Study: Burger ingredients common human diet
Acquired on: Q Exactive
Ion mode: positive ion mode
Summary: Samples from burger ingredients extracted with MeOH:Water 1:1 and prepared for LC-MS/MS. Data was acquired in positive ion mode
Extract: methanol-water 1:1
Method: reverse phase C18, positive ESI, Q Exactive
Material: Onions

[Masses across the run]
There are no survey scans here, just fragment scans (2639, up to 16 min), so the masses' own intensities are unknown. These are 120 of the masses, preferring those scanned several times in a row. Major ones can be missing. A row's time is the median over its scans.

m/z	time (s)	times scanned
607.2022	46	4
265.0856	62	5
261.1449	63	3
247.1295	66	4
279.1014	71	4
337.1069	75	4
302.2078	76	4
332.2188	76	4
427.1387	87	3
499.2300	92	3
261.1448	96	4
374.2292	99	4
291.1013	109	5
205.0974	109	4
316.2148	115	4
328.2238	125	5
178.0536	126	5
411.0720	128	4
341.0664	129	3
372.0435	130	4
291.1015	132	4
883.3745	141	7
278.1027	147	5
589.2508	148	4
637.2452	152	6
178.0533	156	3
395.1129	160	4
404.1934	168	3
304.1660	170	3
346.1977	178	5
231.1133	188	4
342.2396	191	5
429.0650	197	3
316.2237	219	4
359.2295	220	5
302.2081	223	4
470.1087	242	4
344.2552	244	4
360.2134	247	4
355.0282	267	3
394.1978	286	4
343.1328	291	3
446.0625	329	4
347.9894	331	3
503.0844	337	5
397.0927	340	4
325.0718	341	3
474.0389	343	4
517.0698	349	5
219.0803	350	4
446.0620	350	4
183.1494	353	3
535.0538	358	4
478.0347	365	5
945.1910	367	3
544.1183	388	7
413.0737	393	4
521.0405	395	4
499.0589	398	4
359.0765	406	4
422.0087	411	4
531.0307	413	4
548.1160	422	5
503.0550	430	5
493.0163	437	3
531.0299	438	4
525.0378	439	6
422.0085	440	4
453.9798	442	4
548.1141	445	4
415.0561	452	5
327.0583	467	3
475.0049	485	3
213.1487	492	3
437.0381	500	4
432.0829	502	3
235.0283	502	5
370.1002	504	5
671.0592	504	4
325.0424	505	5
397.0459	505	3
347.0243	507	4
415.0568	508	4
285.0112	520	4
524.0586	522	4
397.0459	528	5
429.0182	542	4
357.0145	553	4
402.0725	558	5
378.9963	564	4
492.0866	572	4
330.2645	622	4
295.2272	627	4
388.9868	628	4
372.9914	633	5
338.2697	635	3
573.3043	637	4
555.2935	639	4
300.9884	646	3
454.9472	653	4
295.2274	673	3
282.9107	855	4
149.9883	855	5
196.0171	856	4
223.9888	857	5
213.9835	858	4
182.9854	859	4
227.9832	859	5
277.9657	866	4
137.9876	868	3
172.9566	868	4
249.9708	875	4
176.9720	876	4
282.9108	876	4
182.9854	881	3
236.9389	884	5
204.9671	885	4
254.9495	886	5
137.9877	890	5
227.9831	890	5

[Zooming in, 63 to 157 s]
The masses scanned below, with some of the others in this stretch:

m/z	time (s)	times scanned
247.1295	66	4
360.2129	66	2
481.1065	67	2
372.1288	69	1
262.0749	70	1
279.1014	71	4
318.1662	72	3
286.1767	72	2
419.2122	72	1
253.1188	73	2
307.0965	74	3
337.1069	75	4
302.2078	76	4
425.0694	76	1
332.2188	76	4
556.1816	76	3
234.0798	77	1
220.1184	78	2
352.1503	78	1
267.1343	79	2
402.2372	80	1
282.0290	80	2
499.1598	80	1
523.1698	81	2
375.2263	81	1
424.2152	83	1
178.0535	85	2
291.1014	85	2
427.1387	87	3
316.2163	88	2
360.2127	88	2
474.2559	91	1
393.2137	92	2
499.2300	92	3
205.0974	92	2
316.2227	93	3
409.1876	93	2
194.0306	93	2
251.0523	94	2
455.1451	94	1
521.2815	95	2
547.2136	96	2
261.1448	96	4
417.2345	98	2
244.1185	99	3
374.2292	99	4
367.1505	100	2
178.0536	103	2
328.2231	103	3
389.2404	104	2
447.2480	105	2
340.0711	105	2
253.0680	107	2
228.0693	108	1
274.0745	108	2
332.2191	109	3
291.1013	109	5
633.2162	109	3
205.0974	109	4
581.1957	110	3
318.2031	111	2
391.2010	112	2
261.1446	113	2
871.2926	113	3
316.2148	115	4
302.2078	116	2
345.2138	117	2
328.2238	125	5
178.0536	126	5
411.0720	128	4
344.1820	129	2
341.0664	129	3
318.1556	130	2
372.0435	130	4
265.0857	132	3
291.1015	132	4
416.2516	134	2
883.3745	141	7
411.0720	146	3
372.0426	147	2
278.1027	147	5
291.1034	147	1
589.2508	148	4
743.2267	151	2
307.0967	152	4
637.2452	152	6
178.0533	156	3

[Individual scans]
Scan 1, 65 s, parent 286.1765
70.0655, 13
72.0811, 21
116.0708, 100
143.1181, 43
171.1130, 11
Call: Tentatively Ala-Val-Pro, CC(N)C(=O)NC(C(=O)N1CCCC1C(=O)O)C(C)C or a related isomer (C13H23N3O4, [M+H]+). Confidence 0.52.
Peak formulas, by exact mass:
171.1130 C8H15N2O2+
143.1181 C7H15N2O+
116.0708 C5H10NO2+
72.0811 C4H10N+
70.0655 C4H8N+

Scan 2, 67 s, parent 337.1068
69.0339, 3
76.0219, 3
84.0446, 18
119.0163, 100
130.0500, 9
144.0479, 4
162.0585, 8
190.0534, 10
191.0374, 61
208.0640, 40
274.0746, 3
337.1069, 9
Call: [M+H]+ of C12H20N2O7S: Glutamyl-S-(C4H7O2)-Cysteine, CC(CSCC(NC(=O)CCC(N)C(=O)O)C(=O)O)C(=O)O, or an isomer much like it. Confidence 0.91. Class: Carboxylic acids and derivatives.
Ranked candidates for C12H20N2O7S [M+H]+:
Glutamyl-S-(C4H7O2)-Cysteine, CC(CSCC(NC(=O)CCC(N)C(=O)O)C(=O)O)C(=O)O: 0.29
something else: 0.71
Peak formulas, by exact mass:
337.1069 C12H21N2O7S+ (precursor)
208.0640 C7H14NO4S+
191.0374 C7H11O4S+
190.0534 C7H12NO3S+
162.0585 C6H12NO2S+
144.0479 C6H10NOS+
130.0500 C5H8NO3+
119.0163 C4H7O2S+
84.0446 C4H6NO+

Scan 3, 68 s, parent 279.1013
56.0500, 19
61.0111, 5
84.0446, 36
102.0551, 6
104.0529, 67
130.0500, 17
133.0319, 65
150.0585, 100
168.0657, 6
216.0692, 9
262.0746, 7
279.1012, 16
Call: Putatively gamma-Glutamylmethionine (C10H18N2O5S, [M+H]+): CSCCC(NC(=O)CCC(N)C(=O)O)C(=O)O A positional isomer or stereoisomer could give the same spectrum. (Organic acids and derivatives / Carboxylic acids and derivatives).
Peak formulas, by exact mass:
279.1012 C10H19N2O5S+ (precursor)
262.0746 C10H16NO5S+ loss of NH3
216.0692 C9H14NO3S+ loss of CH5NO2
168.0657 C8H10NO3+
150.0585 C5H12NO2S+ from *NC(CCSC)C(=O)O
133.0319 C5H9O2S+ from *C(CCSC)C(=O)O
130.0500 C5H8NO3+ from *C(=O)CCC(N)C(=O)O
104.0529 C4H10NS+
102.0551 C4H8NO2+ from *CCC(N)C(=O)O
84.0446 C4H6NO+
61.0111 C2H5S+
56.0500 C3H6N+

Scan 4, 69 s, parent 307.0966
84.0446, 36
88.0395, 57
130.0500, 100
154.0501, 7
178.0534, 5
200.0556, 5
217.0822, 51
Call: [M+H]+ of C11H18N2O6S; best candidate, uncertain: Glutamyl-S-(C3H5)-Cysteine sulfoxide, CC=C[S+]([O-])CC(NC(=O)CCC(N)C(=O)O)C(=O)O. Confidence 0.60. Class: Carboxylic acids and derivatives.
Ranked candidates for C11H18N2O6S [M+H]+:
Glutamyl-S-(C3H5)-Cysteine sulfoxide, CC=C[S+]([O-])CC(NC(=O)CCC(N)C(=O)O)C(=O)O: 0.60
something else: 0.40
Peak formulas, by exact mass:
217.0822 C8H13N2O5+ loss of C3H6OS
200.0556 C8H10NO5+
178.0534 C6H12NO3S+
154.0501 C7H8NO3+
130.0500 C5H8NO3+
88.0395 C3H6NO2+
84.0446 C4H6NO+

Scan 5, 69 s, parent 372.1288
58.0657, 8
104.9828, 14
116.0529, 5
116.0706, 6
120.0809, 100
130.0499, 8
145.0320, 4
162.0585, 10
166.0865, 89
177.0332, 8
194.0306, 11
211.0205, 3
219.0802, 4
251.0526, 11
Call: Likely formula C16H21NO9 ([M+H]+, ion C16H22NO9+). Confidence 0.84.
Ranked candidates for C16H21NO9 [M+H]+:
O=C(NC(Cc1ccccc1)C(=O)O)OC1OC(CO)C(O)C(O)C1O: 0.14
something else: 0.86
Peak formulas, by exact mass:
194.0306 C5H8NO7+
166.0865 C9H12NO2+
130.0499 C5H8NO3+
120.0809 C8H10N+
116.0706 C5H10NO2+
104.9828 C2HO5+
58.0657 C3H8N+

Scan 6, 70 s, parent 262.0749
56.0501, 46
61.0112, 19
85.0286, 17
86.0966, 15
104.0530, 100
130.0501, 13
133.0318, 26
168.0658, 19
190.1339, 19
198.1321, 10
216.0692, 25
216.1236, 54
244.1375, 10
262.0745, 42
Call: Comes out with scan 3, and together they fit one molecule, C10H18N2O5S, as [M+H]+ there and [M+H-NH3]+ here. That would make the ion C10H16NO5S+.
Peak formulas, by exact mass:
262.0745 C10H16NO5S+ (precursor)
216.0692 C9H14NO3S+ loss of CH2O2
168.0658 C8H10NO3+ loss of C2H6O2S
133.0318 C5H9O2S+
130.0501 C5H8NO3+
104.0530 C4H10NS+
86.0966 C5H12N+
85.0286 C4H5O2+
61.0112 C2H5S+
56.0501 C3H6N+

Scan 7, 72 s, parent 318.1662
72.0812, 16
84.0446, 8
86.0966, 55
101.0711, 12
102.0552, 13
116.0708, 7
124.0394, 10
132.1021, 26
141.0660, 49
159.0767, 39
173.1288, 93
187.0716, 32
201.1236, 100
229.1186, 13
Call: Likely formula C13H23N3O6 ([M+H]+, ion C13H24N3O6+). Confidence 0.98.
Peak formulas, by exact mass:
229.1186 C10H17N2O4+ loss of C3H7NO2
201.1236 C9H17N2O3+
187.0716 C7H11N2O4+
173.1288 C8H17N2O2+
159.0767 C6H11N2O3+
141.0660 C6H9N2O2+
132.1021 C6H14NO2+
124.0394 C6H6NO2+
116.0708 C5H10NO2+
102.0552 C4H8NO2+
101.0711 C4H9N2O+
86.0966 C5H12N+
84.0446 C4H6NO+
72.0812 C4H10N+

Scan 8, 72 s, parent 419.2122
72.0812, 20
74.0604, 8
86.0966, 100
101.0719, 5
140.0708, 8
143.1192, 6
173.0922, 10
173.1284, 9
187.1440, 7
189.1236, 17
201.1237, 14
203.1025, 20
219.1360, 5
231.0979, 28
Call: Likely formula C17H30N4O8 ([M+H]+, ion C17H31N4O8+). Confidence 0.91.
Peak formulas, by exact mass:
231.0979 C9H15N2O5+
203.1025 C8H15N2O4+
201.1237 C9H17N2O3+
189.1236 C8H17N2O3+
187.1440 C9H19N2O2+
173.1284 C8H17N2O2+
173.0922 C7H13N2O3+
140.0708 C7H10NO2+
101.0719 C4H9N2O+
86.0966 C5H12N+
74.0604 C3H8NO+
72.0812 C4H10N+

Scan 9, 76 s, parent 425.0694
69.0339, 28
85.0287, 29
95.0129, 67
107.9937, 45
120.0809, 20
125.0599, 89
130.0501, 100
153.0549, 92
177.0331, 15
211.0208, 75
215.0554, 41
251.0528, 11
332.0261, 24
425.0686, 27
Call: Small ions: 153.0549 C8H9O3+, 130.0501 C5H8NO3+, 125.0599 C7H9O2+, 120.0809 C8H10N+, 95.0129 C5H3O2+, 85.0287 C4H5O2+, 69.0339 C4H5O+. Often a marker: 120.0809 (phenylalanine immonium); isomers are possible. Formula candidates: C14H21N2O9S2+, score 0.35. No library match.

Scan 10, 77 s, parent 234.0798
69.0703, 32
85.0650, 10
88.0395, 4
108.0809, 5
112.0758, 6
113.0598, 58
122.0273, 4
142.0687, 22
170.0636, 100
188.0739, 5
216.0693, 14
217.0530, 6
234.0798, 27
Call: Likely formula C9H15NO4S ([M+H]+, ion C9H16NO4S+). Confidence 0.78. Class: Carboxylic acids and derivatives.
Peak formulas, by exact mass:
234.0798 C9H16NO4S+ (precursor)
217.0530 C9H13O4S+ loss of NH3
216.0693 C9H14NO3S+ loss of H2O
188.0739 C8H14NO2S+ loss of CH2O2
170.0636 C8H12NOS+ loss of CH2O2 + H2O
142.0687 C7H12NS+ loss of C2H4O4
113.0598 C6H9O2+
112.0758 C6H10NO+
108.0809 C7H10N+
85.0650 C5H9O+
69.0703 C5H9+

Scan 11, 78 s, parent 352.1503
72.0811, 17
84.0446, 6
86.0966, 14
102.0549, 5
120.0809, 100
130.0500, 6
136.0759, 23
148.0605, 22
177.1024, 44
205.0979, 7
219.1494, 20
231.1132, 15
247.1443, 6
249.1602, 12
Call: Likely formula C16H21N3O6 ([M+H]+, ion C16H22N3O6+). Confidence 0.96.
Ranked candidates for C16H21N3O6 [M+H]+:
Gly-Phe-Glu, NCC(=O)NC(Cc1ccccc1)C(=O)NC(CCC(=O)O)C(=O)O: 0.05
Phe-Gly-Glu, NC(Cc1ccccc1)C(=O)NCC(=O)NC(CCC(=O)O)C(=O)O: 0.05
something else: 0.90
Peak formulas, by exact mass:
249.1602 C14H21N2O2+
247.1443 C14H19N2O2+
231.1132 C13H15N2O2+
219.1494 C13H19N2O+
205.0979 C11H13N2O2+
177.1024 C10H13N2O+
148.0605 C5H10NO4+
136.0759 C8H10NO+
130.0500 C5H8NO3+
120.0809 C8H10N+
102.0549 C4H8NO2+
86.0966 C5H12N+
84.0446 C4H6NO+
72.0811 C4H10N+

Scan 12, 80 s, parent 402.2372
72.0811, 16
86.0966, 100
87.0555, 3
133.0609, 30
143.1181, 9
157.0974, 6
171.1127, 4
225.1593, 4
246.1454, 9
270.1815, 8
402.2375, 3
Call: Likely formula C17H31N5O6 ([M+H]+, ion C17H32N5O6+). Confidence 0.99. Class: Polypeptides.
Peak formulas, by exact mass:
402.2375 C17H32N5O6+ (precursor)
270.1815 C13H24N3O3+
246.1454 C10H20N3O4+
157.0974 C7H13N2O2+
143.1181 C7H15N2O+
133.0609 C4H9N2O3+
86.0966 C5H12N+
72.0811 C4H10N+

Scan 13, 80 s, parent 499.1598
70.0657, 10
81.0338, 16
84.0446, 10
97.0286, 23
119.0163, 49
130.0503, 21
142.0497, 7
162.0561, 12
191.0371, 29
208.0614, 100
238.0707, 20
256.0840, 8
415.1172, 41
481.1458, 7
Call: C20H20FN10O5+ fits the precursor's mass; [M+H]+ of C20H19FN10O5. Structure not assigned.
Peak formulas, by exact mass:
191.0371 C8H4FN4O+
142.0497 C6H8NO3+
130.0503 C5H8NO3+
97.0286 C5H5O2+
84.0446 C4H6NO+
70.0657 C4H8N+

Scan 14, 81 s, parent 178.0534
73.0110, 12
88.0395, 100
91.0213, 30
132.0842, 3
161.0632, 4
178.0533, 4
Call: Likely formula C6H11NO3S ([M+H]+, ion C6H12NO3S+). Confidence 0.97. Class: Carboxylic acids and derivatives.
Ranked candidates for C6H11NO3S [M+H]+:
S-(1-Propenyl)-cysteine sulfoxide, CC=C[S+]([O-])CC(N)C(=O)O: 0.42
5-methyl-1-oxo-1,4-thiazinane-2-carboxylic acid, CC1C[S+]([O-])C(C(=O)O)CN1: 0.11
5-methyl-1-oxido-1,4-thiazinan-1-ium-3-carboxylic acid, CC1C[S+]([O-])CC(C(=O)O)N1: 0.06
something else: 0.41
Peak formulas, by exact mass:
178.0533 C6H12NO3S+ (precursor)
91.0213 C3H7OS+ loss of C3H5NO2
88.0395 C3H6NO2+ loss of C3H6OS
73.0110 C3H5S+

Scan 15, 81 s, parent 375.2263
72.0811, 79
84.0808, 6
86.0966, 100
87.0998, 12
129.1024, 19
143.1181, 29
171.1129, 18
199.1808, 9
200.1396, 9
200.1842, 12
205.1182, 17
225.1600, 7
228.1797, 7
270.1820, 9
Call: Small ions: 171.1129 C8H15N2O2+, 143.1181 C7H15N2O+, 129.1024 C6H13N2O+, 86.0966 C5H12N+, 84.0808 C5H10N+, 72.0811 C4H10N+. Often a marker: 86.0966 (leucine or isoleucine immonium); isomers are possible. No formula scored well. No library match.

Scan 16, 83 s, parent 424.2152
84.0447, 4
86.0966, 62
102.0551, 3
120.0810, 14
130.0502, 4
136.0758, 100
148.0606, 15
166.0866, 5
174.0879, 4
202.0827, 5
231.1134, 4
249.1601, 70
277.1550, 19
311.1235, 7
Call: Small ions: 148.0606 C5H10NO4+, 136.0758 C8H10NO+, 120.0810 C8H10N+, 86.0966 C5H12N+. Often a marker: 136.0758 (tyrosine immonium); isomers are possible. No formula scored well. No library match.

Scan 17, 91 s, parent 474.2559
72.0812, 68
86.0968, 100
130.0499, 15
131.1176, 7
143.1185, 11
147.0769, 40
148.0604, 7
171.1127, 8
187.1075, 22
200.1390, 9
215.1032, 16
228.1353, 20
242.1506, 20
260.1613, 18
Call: Small ions: 171.1127 C8H15N2O2+, 148.0604 C5H10NO4+, 147.0769 C5H11N2O3+, 143.1185 C7H15N2O+, 131.1176 C6H15N2O+, 130.0499 C5H8NO3+, 86.0968 C5H12N+, 72.0812 C4H10N+. Often a marker: 86.0968 (leucine or isoleucine immonium); isomers are possible. No formula scored well. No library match.

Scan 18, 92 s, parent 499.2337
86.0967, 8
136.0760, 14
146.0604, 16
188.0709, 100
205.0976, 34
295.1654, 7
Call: Small ions: 136.0760 C8H10NO+, 86.0967 C5H12N+. No formula scored well. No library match.

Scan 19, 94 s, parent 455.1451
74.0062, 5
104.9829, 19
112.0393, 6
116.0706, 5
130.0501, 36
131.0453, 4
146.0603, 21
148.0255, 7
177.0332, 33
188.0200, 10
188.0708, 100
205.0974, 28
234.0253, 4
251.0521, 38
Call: Small ions: 130.0501 C5H8NO3+, 116.0706 C5H10NO2+, 112.0393 C5H6NO2+. No formula scored well. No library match.

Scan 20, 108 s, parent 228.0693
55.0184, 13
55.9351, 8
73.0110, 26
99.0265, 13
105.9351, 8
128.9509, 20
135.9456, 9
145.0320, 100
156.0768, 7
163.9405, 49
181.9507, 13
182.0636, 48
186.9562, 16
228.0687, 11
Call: Ion formula probably C10H14NO3S+. Confidence 0.62.
Ranked candidates for C10H13NO3S [M+H]+:
C=CCSCC(NC(=O)C#CC)C(=O)O (in silico): 0.16
something else: 0.84
Peak formulas, by exact mass:
228.0687 C10H14NO3S+ (precursor)
182.0636 C9H12NOS+ loss of CH2O2
145.0320 C6H9O2S+ loss of C4H5NO
99.0265 C5H7S+
73.0110 C3H5S+
55.0184 C3H3O+

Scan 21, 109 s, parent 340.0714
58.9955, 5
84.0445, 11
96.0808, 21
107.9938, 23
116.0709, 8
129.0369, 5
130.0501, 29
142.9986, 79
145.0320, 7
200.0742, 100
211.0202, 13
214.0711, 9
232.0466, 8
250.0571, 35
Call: Small ions: 130.0501 C5H8NO3+, 116.0709 C5H10NO2+, 96.0808 C6H10N+, 84.0445 C4H6NO+. No formula scored well. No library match.

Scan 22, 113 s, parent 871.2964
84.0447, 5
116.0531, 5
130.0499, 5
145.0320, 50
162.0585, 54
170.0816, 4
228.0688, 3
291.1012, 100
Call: Small ions: 130.0499 C5H8NO3+, 84.0447 C4H6NO+. No formula scored well. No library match.

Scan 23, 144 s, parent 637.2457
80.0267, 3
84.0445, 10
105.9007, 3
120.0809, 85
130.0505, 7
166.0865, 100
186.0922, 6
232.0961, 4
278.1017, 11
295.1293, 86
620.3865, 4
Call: Small ions: 166.0865 C9H12NO2+, 130.0505 C5H8NO3+, 120.0809 C8H10N+, 84.0445 C4H6NO+. Often a marker: 120.0809 (phenylalanine immonium); isomers are possible. No formula scored well. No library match.

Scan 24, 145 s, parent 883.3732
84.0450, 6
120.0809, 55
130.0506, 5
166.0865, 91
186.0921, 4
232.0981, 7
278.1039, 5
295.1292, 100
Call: Small ions: 166.0865 C9H12NO2+, 120.0809 C8H10N+, 84.0450 C4H6NO+. Often a marker: 120.0809 (phenylalanine immonium); isomers are possible. No formula scored well. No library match.

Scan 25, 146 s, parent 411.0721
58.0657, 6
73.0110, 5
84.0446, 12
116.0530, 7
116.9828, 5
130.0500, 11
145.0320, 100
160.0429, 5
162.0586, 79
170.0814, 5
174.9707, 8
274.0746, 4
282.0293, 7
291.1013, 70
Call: Small ions: 170.0814 C8H12NO3+, 130.0500 C5H8NO3+, 84.0446 C4H6NO+, 58.0657 C3H8N+. No formula scored well. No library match.

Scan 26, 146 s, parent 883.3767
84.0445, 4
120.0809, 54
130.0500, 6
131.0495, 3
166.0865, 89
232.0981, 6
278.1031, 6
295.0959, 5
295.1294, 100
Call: Small ions: 166.0865 C9H12NO2+, 130.0500 C5H8NO3+, 120.0809 C8H10N+. Often a marker: 120.0809 (phenylalanine immonium); isomers are possible. No formula scored well. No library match.

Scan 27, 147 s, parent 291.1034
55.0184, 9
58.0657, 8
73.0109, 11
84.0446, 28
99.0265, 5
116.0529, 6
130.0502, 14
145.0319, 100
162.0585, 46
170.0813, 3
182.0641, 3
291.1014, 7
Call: Small ions: 84.0446 C4H6NO+, 58.0657 C3H8N+, 55.0184 C3H3O+. Often a marker: 84.0446 (glutamate or glutamine fragment); isomers are possible. No formula scored well. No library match.

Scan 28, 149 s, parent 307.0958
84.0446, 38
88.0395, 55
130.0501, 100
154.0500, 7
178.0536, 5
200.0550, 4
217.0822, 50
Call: [M+H]+ of C11H18N2O6S; best candidate, uncertain: Glutamyl-S-(C3H5)-Cysteine sulfoxide, CC=C[S+]([O-])CC(NC(=O)CCC(N)C(=O)O)C(=O)O. Confidence 0.60. Class: Carboxylic acids and derivatives.
Ranked candidates for C11H18N2O6S [M+H]+:
Glutamyl-S-(C3H5)-Cysteine sulfoxide, CC=C[S+]([O-])CC(NC(=O)CCC(N)C(=O)O)C(=O)O: 0.60
something else: 0.40
Peak formulas, by exact mass:
217.0822 C8H13N2O5+ loss of C3H6OS
178.0536 C6H12NO3S+
154.0500 C7H8NO3+
130.0501 C5H8NO3+
88.0395 C3H6NO2+
84.0446 C4H6NO+

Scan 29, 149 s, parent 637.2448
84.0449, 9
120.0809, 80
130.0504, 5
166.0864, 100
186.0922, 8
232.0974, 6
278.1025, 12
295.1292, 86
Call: Small ions: 166.0864 C9H12NO2+, 120.0809 C8H10N+, 84.0449 C4H6NO+. Often a marker: 120.0809 (phenylalanine immonium); isomers are possible. Formula candidates: C26H41N2O16+, score 0.14. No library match.

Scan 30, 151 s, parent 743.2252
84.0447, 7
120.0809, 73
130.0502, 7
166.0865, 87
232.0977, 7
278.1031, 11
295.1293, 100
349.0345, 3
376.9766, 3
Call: Small ions: 166.0865 C9H12NO2+, 130.0502 C5H8NO3+, 120.0809 C8H10N+, 84.0447 C4H6NO+. Often a marker: 120.0809 (phenylalanine immonium); isomers are possible. Formula candidates: C26H45N2NaO19P+, score 0.10. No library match.

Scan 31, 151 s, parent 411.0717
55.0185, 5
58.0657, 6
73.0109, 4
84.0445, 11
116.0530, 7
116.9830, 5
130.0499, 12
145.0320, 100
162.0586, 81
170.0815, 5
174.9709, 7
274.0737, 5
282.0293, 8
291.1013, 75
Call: Small ions: 170.0815 C8H12NO3+, 130.0499 C5H8NO3+, 84.0445 C4H6NO+, 58.0657 C3H8N+. No formula scored well. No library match.

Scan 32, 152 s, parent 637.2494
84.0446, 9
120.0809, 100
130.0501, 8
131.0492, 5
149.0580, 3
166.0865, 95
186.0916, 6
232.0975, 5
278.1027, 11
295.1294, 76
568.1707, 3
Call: Small ions: 166.0865 C9H12NO2+, 130.0501 C5H8NO3+, 120.0809 C8H10N+, 84.0446 C4H6NO+. Often a marker: 120.0809 (phenylalanine immonium); isomers are possible. Formula candidates: C30H38N4NaO10+, score 0.16. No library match.

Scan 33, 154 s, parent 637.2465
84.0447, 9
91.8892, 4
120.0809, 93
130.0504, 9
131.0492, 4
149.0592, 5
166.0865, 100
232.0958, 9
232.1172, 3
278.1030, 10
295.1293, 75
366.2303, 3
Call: Small ions: 166.0865 C9H12NO2+, 130.0504 C5H8NO3+, 120.0809 C8H10N+, 84.0447 C4H6NO+. Often a marker: 120.0809 (phenylalanine immonium); isomers are possible. No formula scored well. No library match.

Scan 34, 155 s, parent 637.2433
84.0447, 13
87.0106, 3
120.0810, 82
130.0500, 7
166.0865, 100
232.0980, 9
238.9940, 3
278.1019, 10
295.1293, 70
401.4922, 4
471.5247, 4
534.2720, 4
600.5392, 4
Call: Small ions: 166.0865 C9H12NO2+, 130.0500 C5H8NO3+, 120.0810 C8H10N+, 84.0447 C4H6NO+. Often a marker: 120.0810 (phenylalanine immonium); isomers are possible. No formula scored well. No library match.

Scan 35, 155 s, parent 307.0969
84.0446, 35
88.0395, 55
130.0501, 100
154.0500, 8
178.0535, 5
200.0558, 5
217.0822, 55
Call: [M+H]+ of C11H18N2O6S; best candidate, uncertain: Glutamyl-S-(C3H5)-Cysteine sulfoxide, CC=C[S+]([O-])CC(NC(=O)CCC(N)C(=O)O)C(=O)O. Confidence 0.60. Class: Carboxylic acids and derivatives.
Ranked candidates for C11H18N2O6S [M+H]+:
Glutamyl-S-(C3H5)-Cysteine sulfoxide, CC=C[S+]([O-])CC(NC(=O)CCC(N)C(=O)O)C(=O)O: 0.60
something else: 0.40
Peak formulas, by exact mass:
217.0822 C8H13N2O5+ loss of C3H6OS
200.0558 C8H10NO5+
178.0535 C6H12NO3S+
154.0500 C7H8NO3+
130.0501 C5H8NO3+
88.0395 C3H6NO2+
84.0446 C4H6NO+

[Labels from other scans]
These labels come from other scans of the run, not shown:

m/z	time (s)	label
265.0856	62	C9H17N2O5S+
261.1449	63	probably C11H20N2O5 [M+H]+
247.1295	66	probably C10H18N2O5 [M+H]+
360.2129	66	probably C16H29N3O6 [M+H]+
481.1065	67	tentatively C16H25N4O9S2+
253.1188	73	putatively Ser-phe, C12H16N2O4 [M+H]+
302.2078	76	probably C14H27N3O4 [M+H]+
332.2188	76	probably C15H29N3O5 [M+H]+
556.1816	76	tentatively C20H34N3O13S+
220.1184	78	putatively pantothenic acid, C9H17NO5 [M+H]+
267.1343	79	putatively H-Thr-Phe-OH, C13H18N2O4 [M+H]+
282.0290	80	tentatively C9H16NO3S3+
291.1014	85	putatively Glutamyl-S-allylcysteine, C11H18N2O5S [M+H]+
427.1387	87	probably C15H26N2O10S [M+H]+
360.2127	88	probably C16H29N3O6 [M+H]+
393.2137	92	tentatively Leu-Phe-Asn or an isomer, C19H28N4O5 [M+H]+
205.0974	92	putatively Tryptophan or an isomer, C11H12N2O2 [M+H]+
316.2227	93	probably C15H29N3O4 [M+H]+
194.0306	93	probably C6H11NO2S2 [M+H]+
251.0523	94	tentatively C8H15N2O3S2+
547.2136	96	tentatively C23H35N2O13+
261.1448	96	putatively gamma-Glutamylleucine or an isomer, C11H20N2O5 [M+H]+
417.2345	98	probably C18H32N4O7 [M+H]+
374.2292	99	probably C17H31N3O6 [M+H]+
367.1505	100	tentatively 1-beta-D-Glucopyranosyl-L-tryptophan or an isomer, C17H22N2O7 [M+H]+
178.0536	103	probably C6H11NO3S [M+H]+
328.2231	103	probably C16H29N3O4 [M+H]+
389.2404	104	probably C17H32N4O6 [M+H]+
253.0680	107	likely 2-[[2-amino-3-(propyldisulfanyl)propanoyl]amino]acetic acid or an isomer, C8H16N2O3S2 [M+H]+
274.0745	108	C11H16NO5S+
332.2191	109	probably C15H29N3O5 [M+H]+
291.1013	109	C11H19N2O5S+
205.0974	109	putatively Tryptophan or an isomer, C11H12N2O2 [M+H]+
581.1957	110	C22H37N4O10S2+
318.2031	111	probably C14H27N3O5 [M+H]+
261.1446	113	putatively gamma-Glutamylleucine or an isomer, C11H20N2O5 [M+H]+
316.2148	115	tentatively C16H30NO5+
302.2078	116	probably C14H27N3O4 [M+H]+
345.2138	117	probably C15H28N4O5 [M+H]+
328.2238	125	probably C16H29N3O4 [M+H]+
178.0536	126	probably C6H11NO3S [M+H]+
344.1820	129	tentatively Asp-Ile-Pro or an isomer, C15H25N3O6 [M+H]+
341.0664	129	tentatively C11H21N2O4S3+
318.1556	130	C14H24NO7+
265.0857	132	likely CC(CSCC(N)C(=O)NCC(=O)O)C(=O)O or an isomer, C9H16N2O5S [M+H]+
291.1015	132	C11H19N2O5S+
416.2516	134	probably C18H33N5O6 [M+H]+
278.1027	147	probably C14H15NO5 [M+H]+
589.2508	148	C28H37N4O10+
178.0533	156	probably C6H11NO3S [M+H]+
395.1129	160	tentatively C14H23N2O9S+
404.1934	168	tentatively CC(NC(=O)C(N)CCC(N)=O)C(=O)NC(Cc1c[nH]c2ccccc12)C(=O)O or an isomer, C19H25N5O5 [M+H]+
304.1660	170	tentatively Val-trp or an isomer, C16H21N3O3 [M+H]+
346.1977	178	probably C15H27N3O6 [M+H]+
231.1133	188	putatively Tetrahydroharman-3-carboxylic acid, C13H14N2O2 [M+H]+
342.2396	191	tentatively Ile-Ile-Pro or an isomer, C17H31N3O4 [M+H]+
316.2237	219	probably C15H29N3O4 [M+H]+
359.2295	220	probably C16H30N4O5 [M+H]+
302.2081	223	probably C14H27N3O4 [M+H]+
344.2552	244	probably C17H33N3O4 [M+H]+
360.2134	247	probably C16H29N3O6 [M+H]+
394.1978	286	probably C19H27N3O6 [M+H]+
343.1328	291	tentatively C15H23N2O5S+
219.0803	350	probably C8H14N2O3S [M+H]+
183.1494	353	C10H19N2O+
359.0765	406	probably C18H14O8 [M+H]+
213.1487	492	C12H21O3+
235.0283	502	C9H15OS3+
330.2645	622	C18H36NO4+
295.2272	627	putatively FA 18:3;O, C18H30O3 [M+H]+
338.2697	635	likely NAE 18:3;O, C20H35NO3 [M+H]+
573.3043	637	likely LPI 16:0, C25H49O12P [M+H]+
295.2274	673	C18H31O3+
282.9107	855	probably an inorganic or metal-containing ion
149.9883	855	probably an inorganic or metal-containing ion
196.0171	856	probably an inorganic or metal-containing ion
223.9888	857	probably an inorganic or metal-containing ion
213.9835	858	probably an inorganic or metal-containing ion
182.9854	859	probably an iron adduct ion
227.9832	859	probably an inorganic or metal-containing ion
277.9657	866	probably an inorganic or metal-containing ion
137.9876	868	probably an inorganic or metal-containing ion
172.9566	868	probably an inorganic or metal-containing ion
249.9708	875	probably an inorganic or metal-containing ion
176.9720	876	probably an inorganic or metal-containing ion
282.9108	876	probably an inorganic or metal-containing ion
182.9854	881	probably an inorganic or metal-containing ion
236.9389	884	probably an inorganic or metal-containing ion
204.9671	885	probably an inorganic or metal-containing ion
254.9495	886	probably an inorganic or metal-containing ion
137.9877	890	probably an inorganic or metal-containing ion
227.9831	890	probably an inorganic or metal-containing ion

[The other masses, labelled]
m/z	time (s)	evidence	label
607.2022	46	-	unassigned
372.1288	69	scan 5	probably C16H21NO9 [M+H]+
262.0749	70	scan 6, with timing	probably [M+H-NH3]+ of the molecule that gives 279.1014 (putatively gamma-Glutamylmethionine)
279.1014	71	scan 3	putatively gamma-Glutamylmethionine, C10H18N2O5S [M+H]+
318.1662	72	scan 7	probably C13H23N3O6 [M+H]+
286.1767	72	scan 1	tentatively Ala-Val-Pro or an isomer, C13H23N3O4 [M+H]+
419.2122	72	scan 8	probably C17H30N4O8 [M+H]+
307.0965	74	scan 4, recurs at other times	tentatively Glutamyl-S-(C3H5)-Cysteine sulfoxide, C11H18N2O6S [M+H]+ (perhaps background, or a peak's tail)
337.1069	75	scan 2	Glutamyl-S-(C4H7O2)-Cysteine or an isomer, C12H20N2O7S [M+H]+
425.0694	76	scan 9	unassigned
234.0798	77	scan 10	probably C9H15NO4S [M+H]+
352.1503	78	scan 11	probably C16H21N3O6 [M+H]+
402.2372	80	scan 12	probably C17H31N5O6 [M+H]+
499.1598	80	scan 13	probably C20H19FN10O5 [M+H]+
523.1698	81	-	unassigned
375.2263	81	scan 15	unassigned
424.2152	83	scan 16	unassigned
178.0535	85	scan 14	probably C6H11NO3S [M+H]+
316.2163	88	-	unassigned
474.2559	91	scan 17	unassigned
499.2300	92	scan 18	unassigned
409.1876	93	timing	probably [2M+H]+ of the molecule that gives 205.0974 (putatively Tryptophan or an isomer)
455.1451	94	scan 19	unassigned
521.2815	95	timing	probably [2M+H]+ of the molecule that gives 261.1448 (putatively gamma-Glutamylleucine or an isomer)
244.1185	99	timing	probably [M+H-NH3]+ of the molecule that gives 261.1448 (putatively gamma-Glutamylleucine or an isomer)
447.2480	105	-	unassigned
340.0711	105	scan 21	unassigned
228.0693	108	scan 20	tentatively C10H14NO3S+
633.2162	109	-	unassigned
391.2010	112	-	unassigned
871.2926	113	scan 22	unassigned
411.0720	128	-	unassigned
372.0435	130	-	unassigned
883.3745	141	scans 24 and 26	unassigned
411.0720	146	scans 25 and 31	unassigned
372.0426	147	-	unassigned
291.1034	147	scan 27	unassigned
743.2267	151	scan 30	unassigned
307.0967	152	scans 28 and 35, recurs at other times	tentatively Glutamyl-S-(C3H5)-Cysteine sulfoxide, C11H18N2O6S [M+H]+ (perhaps background, or a peak's tail)
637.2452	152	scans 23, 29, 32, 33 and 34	unassigned
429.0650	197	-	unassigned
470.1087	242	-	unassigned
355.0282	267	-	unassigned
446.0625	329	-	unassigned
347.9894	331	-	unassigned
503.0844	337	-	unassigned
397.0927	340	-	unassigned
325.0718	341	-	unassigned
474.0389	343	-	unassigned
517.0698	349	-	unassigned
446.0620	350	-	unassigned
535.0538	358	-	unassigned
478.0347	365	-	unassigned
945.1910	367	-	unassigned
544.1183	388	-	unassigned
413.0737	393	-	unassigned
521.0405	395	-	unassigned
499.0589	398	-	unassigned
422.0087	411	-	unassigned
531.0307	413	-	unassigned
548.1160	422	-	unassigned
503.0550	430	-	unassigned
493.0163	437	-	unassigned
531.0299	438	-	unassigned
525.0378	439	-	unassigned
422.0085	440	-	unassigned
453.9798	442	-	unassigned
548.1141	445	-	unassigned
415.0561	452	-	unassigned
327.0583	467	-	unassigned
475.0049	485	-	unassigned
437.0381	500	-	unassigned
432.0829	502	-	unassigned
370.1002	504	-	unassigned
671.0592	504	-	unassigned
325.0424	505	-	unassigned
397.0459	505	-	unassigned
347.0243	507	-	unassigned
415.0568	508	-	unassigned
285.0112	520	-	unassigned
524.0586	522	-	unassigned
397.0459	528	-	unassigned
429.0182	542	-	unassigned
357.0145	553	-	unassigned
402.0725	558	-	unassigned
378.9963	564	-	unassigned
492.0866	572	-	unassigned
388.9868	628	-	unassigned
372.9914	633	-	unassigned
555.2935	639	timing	probably [M+H-H2O]+ of the molecule that gives 573.3043 (likely LPI 16:0)
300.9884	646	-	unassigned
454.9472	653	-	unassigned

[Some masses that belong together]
- At 71 s, 2 masses probably come from one molecule, putatively gamma-Glutamylmethionine (C10H18N2O5S): 279.1014 [M+H]+ and 262.0749 [M+H-NH3]+.
- At 92 s, 2 masses probably come from one molecule, putatively Tryptophan or an isomer (C11H12N2O2): 205.0974 [M+H]+ and 409.1876 [2M+H]+.
- At 96 s, 3 masses probably come from one molecule, putatively gamma-Glutamylleucine or an isomer (C11H20N2O5): 261.1448 [M+H]+, 521.2815 [2M+H]+ and 244.1185 [M+H-NH3]+.
- At 637 s, 2 masses probably come from one molecule, likely LPI 16:0 (C25H49O12P): 573.3043 [M+H]+ and 555.2935 [M+H-H2O]+.